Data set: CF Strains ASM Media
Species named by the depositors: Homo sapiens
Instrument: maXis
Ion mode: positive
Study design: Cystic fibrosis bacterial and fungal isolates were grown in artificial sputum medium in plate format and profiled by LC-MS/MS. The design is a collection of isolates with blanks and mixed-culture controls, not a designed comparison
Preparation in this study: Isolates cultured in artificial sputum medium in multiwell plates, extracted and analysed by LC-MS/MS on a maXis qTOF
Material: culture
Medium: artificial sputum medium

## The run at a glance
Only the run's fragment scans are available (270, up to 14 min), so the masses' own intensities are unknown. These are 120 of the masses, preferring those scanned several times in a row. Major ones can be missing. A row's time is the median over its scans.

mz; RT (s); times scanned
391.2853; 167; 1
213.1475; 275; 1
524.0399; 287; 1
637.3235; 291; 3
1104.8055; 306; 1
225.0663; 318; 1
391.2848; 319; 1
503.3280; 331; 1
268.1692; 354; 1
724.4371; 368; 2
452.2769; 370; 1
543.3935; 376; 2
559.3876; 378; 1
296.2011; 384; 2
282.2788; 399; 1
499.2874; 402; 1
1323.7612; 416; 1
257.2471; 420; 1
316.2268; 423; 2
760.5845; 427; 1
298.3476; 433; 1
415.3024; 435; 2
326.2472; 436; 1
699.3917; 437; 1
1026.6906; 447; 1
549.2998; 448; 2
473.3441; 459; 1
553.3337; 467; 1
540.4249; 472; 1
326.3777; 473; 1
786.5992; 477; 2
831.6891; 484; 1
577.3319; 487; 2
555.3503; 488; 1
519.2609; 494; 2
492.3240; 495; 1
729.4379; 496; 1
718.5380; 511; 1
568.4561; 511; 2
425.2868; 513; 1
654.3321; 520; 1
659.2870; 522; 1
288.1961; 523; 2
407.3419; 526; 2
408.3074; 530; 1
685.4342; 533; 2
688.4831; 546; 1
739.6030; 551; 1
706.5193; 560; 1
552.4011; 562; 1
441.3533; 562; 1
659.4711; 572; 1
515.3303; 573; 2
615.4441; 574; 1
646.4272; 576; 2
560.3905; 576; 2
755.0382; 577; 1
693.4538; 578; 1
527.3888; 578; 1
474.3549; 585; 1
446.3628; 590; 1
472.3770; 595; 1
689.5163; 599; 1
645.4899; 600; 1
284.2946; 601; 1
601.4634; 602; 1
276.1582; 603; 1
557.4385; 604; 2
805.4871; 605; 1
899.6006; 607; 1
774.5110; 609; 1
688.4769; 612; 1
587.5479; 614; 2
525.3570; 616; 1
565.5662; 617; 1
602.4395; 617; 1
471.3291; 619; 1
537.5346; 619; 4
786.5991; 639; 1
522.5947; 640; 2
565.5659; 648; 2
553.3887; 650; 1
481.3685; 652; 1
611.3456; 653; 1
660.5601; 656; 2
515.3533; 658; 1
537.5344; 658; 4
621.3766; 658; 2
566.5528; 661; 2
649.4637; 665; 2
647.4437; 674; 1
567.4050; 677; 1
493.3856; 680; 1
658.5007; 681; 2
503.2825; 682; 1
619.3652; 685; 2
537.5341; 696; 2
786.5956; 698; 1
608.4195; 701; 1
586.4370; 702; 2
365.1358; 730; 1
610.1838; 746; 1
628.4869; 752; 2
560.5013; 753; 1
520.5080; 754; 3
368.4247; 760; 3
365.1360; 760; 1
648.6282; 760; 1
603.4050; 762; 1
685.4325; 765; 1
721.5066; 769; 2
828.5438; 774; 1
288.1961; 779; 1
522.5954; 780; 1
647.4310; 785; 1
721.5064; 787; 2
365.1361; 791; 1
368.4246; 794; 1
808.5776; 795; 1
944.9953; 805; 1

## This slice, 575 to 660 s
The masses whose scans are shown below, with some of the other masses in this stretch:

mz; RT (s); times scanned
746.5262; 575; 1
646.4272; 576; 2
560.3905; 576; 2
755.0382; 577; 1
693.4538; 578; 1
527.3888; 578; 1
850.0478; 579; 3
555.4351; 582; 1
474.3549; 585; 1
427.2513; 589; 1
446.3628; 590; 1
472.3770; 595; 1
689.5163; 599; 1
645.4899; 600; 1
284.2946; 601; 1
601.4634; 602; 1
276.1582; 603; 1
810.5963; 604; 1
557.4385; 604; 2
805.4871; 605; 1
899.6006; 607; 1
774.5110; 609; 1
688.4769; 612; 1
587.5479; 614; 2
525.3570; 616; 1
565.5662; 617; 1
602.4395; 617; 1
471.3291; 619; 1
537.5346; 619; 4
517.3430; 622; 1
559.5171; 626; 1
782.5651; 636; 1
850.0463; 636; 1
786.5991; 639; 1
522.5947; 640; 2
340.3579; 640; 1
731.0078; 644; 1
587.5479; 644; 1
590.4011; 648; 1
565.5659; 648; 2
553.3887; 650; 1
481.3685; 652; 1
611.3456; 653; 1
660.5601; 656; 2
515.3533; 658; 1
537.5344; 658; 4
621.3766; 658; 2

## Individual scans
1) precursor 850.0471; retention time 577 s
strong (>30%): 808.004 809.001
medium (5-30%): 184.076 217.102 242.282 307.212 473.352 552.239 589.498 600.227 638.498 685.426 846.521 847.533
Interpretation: Mass differences fit C3H6 to 808.004.

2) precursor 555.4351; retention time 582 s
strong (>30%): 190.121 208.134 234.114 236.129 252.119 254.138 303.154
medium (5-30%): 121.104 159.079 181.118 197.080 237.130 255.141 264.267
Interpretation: Best ion formula, uncertain: C31H59N2O6+. This ion alone may not settle the call.
Annotated peaks:
159.079: C11H11O+
181.118: C6H17N2O4+
190.121: C12H16NO+
197.080: C10H13O4+
208.134: C12H18NO2+
234.114: C13H16NO3+
236.129: C13H18NO3+
254.138: C13H20NO4+
264.267: C18H34N+
303.154: C13H23N2O6+

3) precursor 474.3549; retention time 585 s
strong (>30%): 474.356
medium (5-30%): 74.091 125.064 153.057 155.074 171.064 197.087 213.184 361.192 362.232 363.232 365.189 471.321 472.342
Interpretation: Best ion formula, uncertain: C29H48NO4+. A better scan would help confirm this.

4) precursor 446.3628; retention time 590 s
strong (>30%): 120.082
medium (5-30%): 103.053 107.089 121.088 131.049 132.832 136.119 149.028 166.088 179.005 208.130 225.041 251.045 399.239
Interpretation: C28H48NO3+; most likely C28H47NO3 as [M+H]+. No structure assigned.

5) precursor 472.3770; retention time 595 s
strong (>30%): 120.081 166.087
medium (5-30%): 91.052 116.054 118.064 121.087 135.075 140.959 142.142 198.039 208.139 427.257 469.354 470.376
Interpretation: Best ion formula, uncertain: C30H50NO3+. A better scan would help confirm this.

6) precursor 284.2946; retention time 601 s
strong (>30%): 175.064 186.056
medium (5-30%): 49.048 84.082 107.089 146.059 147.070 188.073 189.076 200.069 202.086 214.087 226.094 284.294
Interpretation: Best ion formula, uncertain: C18H38NO+. Some main peaks are unassigned, so the spectrum may be mixed.

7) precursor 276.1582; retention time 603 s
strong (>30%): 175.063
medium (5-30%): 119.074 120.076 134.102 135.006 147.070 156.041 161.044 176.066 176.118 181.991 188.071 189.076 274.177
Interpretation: C16H22NO3+; most likely C16H21NO3 as [M+H]+. No structure assigned.
Possible structures for C16H21NO3 [M+H]+ (probability):
0.11 3-hydroxy-2-(7-hydroxyheptyl)-1H-quinolin-4-one, OCCCCCCCc1nc2ccccc2c(O)c1O (in silico)
0.03 CCCC(O)CCCc1nc2ccccc2c(O)c1O (in silico)
0.86 other
Annotated peaks:
188.071: C11H10NO2+ loss of C5H12O

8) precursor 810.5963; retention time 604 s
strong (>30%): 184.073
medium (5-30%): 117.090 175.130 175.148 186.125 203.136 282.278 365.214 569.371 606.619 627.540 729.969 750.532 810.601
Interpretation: A weak lead: PC 38:4, C46H84NO8P, [M+H]+.
Annotated peaks:
117.090: C6H13O2+
175.148: C13H19+
184.073: C5H15NO4P+
282.278: C18H36NO+
606.619: C40H80NO2+
627.540: C41H71O4+
810.601: C46H85NO8P+ (precursor)

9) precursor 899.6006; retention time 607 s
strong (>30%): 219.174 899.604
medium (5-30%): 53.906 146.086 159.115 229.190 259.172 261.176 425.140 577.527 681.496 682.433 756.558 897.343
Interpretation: Best ion formula, uncertain: C56H83O9+. This ion alone may not settle the call.

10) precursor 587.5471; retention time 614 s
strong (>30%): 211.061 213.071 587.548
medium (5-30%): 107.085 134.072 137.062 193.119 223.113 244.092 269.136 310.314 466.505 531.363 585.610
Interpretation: Ion formula C36H72N2NaO2+; adduct and structure open. This ion alone may not settle the call.

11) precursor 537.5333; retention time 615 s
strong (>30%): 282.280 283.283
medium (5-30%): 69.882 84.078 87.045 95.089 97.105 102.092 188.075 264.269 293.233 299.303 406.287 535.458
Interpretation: Best ion formula, uncertain: C34H69N2O2+.
Possible structures for C34H68N2O2 [M+H]+ (probability):
0.20 N-[2-(hexadecanoylamino)ethyl]hexadecanamide, CCCCCCCCCCCCCCCC(=O)NCCNC(=O)CCCCCCCCCCCCCCC
0.04 2-hexyl-N-[2-(2-hexyldecanoylamino)ethyl]decanamide, CCCCCCCCC(CCCCCC)C(=O)NCCNC(=O)C(CCCCCC)CCCCCCCC
0.76 other
Annotated peaks:
102.092: C5H12NO+
264.269: C18H34N+
282.280: C18H36NO+

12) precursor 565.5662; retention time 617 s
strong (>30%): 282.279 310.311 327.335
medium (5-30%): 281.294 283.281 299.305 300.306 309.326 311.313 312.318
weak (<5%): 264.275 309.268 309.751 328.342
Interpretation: [M+H]+ of C36H72N2O2; probably N-[2-(hexadecanoylamino)ethyl]octadecanamide, CCCCCCCCCCCCCCCCCC(=O)NCCNC(=O)CCCCCCCCCCCCCCC or a near isomer.
Annotated peaks:
281.294: C18H37N2+
282.279: C18H36NO+
299.305: C18H39N2O+
309.326: C20H41N2+
310.311: C20H40NO+
327.335: C20H43N2O+

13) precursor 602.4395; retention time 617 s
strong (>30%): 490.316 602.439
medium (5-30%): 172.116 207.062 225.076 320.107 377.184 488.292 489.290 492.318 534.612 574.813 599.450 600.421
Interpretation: Best ion formula, uncertain: C34H61NNaO6+. A better scan would help confirm this.

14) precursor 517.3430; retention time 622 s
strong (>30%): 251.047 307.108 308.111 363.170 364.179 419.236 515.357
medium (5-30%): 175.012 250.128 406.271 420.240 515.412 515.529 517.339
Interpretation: C31H50O4P+; most likely C31H49O4P as [M+H]+. No structure assigned. Likely class: Organic phosphoric acids and derivatives. A better scan would help confirm this.
Possible structures for C31H49O4P [M+H]+ (probability):
0.13 CC(C)OP(=O)(Oc1ccc(C(C)(C)C)cc1C(C)(C)C)Oc1ccc(C(C)(C)C)cc1C(C)(C)C (in silico)
0.06 CCCOP(=O)(Oc1ccc(C(C)(C)C)cc1C(C)(C)C)Oc1ccc(C(C)(C)C)cc1C(C)(C)C (in silico)
0.81 other
Annotated peaks:
251.047: C12H12O4P+
307.108: C16H20O4P+
363.170: C20H28O4P+
419.236: C24H36O4P+ loss of C7H14
517.339: C31H50O4P+ (precursor)

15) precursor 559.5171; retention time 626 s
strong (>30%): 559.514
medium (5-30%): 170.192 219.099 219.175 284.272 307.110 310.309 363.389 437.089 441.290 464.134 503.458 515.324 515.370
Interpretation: Best ion formula, uncertain: C34H68N2NaO2+. This ion alone may not settle the call.

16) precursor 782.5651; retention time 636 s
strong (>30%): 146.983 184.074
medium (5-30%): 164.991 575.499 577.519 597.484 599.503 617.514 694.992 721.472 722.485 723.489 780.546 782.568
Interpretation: Best ion formula, uncertain: C42H82NNaO8P+. Likely class: Glycerophospholipids.
Annotated peaks:
723.489: C39H73NaO8P+ loss of C3H9N
782.568: C42H82NNaO8P+ (precursor)

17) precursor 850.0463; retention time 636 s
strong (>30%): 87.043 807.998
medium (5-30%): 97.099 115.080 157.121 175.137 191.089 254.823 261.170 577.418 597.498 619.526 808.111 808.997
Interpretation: Mass differences fit C3H6 to 807.998. By mass alone: 87.043 C4H7O2+.

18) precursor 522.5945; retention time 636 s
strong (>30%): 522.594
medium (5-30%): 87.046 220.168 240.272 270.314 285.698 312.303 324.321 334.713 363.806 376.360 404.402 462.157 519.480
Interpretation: Best ion formula, uncertain: C36H76N+. A better scan would help confirm this. Some main peaks are unassigned, so the spectrum may be mixed.

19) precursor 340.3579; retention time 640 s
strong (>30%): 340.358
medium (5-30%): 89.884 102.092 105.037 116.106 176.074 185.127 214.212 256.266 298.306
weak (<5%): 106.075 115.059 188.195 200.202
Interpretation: Best ion formula, uncertain: C22H46NO+.

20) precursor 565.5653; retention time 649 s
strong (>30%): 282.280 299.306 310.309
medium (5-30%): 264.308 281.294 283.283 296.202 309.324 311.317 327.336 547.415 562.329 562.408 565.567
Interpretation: Tentatively N-[2-(hexadecanoylamino)ethyl]octadecanamide, CCCCCCCCCCCCCCCCCC(=O)NCCNC(=O)CCCCCCCCCCCCCCC or a related isomer (C36H72N2O2, [M+H]+).
Annotated peaks:
281.294: C18H37N2+
282.280: C18H36NO+
299.306: C18H39N2O+
310.309: C20H40NO+
327.336: C20H43N2O+
565.567: C36H73N2O2+ (precursor)

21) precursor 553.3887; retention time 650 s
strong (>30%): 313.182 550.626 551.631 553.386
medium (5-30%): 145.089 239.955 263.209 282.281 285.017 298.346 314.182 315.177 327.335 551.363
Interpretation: Best ion formula, uncertain: C30H58NaO5S+. A better scan would help confirm this. Some main peaks are unassigned, so the spectrum may be mixed.

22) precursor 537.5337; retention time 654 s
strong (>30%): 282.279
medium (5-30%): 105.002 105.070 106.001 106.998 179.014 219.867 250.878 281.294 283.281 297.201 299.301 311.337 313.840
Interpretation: C34H69N2O2+; most likely C34H68N2O2 as [M+H]+. No structure assigned. A better scan would help confirm this.
Possible structures for C34H68N2O2 [M+H]+ (probability):
0.28 N-[2-(hexadecanoylamino)ethyl]hexadecanamide, CCCCCCCCCCCCCCCC(=O)NCCNC(=O)CCCCCCCCCCCCCCC
0.03 2-hexyl-N-[2-(2-hexyldecanoylamino)ethyl]decanamide, CCCCCCCCC(CCCCCC)C(=O)NCCNC(=O)C(CCCCCC)CCCCCCCC
0.69 other
Annotated peaks:
105.070: C8H9+
281.294: C18H37N2+
282.279: C18H36NO+

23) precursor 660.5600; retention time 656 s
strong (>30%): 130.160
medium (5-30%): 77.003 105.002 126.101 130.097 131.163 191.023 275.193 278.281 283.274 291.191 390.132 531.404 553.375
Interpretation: By mass alone: 130.160 C8H20N+, 130.097 C5H12N3O+.

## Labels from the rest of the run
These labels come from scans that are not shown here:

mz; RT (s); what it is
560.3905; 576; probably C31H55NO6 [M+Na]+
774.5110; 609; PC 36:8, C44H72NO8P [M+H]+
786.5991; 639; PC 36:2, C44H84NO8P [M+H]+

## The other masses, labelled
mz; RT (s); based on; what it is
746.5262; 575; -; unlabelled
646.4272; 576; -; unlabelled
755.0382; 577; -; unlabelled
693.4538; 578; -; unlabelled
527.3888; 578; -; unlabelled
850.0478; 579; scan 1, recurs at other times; unlabelled (perhaps background, or a peak's tail)
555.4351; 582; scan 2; tentatively C31H59N2O6+
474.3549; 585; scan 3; tentatively C29H48NO4+
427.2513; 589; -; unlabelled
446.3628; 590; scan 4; probably C28H47NO3 [M+H]+
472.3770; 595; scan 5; tentatively C30H50NO3+
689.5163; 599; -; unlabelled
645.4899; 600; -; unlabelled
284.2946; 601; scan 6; tentatively C18H38NO+ (the spectrum may be mixed)
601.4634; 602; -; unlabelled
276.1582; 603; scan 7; probably C16H21NO3 [M+H]+
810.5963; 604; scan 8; tentatively PC 38:4, C46H84NO8P [M+H]+
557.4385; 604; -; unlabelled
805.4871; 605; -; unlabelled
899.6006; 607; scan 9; tentatively C56H83O9+
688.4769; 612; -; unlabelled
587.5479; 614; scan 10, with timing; probably [M+Na]+ of the molecule that gives 565.5662 (likely N-[2-(hexadecanoylamino)ethyl]octadecanamide or an isomer), usually a lab contaminant
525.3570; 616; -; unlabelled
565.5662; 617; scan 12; likely N-[2-(hexadecanoylamino)ethyl]octadecanamide or an isomer, C36H72N2O2 [M+H]+, usually a lab contaminant
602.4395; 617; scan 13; tentatively C34H61NNaO6+
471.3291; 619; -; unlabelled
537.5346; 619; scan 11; tentatively C34H69N2O2+
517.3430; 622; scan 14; probably C31H49O4P [M+H]+
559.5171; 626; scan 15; tentatively C34H68N2NaO2+
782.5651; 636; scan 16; tentatively C42H82NNaO8P+
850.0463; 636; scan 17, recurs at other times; unlabelled (perhaps background, or a peak's tail)
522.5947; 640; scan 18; tentatively C36H76N+ (the spectrum may be mixed)
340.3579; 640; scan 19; tentatively C22H46NO+
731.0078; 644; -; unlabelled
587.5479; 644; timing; probably [M+Na]+ of the molecule that gives 565.5659 (tentatively N-[2-(hexadecanoylamino)ethyl]octadecanamide or an isomer), usually a lab contaminant
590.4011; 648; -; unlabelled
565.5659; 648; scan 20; tentatively N-[2-(hexadecanoylamino)ethyl]octadecanamide or an isomer, C36H72N2O2 [M+H]+, usually a lab contaminant
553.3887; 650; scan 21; tentatively C30H58NaO5S+ (the spectrum may be mixed)
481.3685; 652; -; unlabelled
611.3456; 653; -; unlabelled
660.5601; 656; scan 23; unlabelled
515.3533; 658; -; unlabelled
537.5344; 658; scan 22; probably C34H68N2O2 [M+H]+
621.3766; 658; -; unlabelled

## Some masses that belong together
- At 617 s, 2 masses probably come from one molecule, likely N-[2-(hexadecanoylamino)ethyl]octadecanamide or an isomer (C36H72N2O2), usually a lab contaminant: 565.5662 [M+H]+ and 587.5479 [M+Na]+.
- At 648 s, 2 masses probably come from one molecule, tentatively N-[2-(hexadecanoylamino)ethyl]octadecanamide or an isomer (C36H72N2O2), usually a lab contaminant: 565.5659 [M+H]+ and 587.5479 [M+Na]+.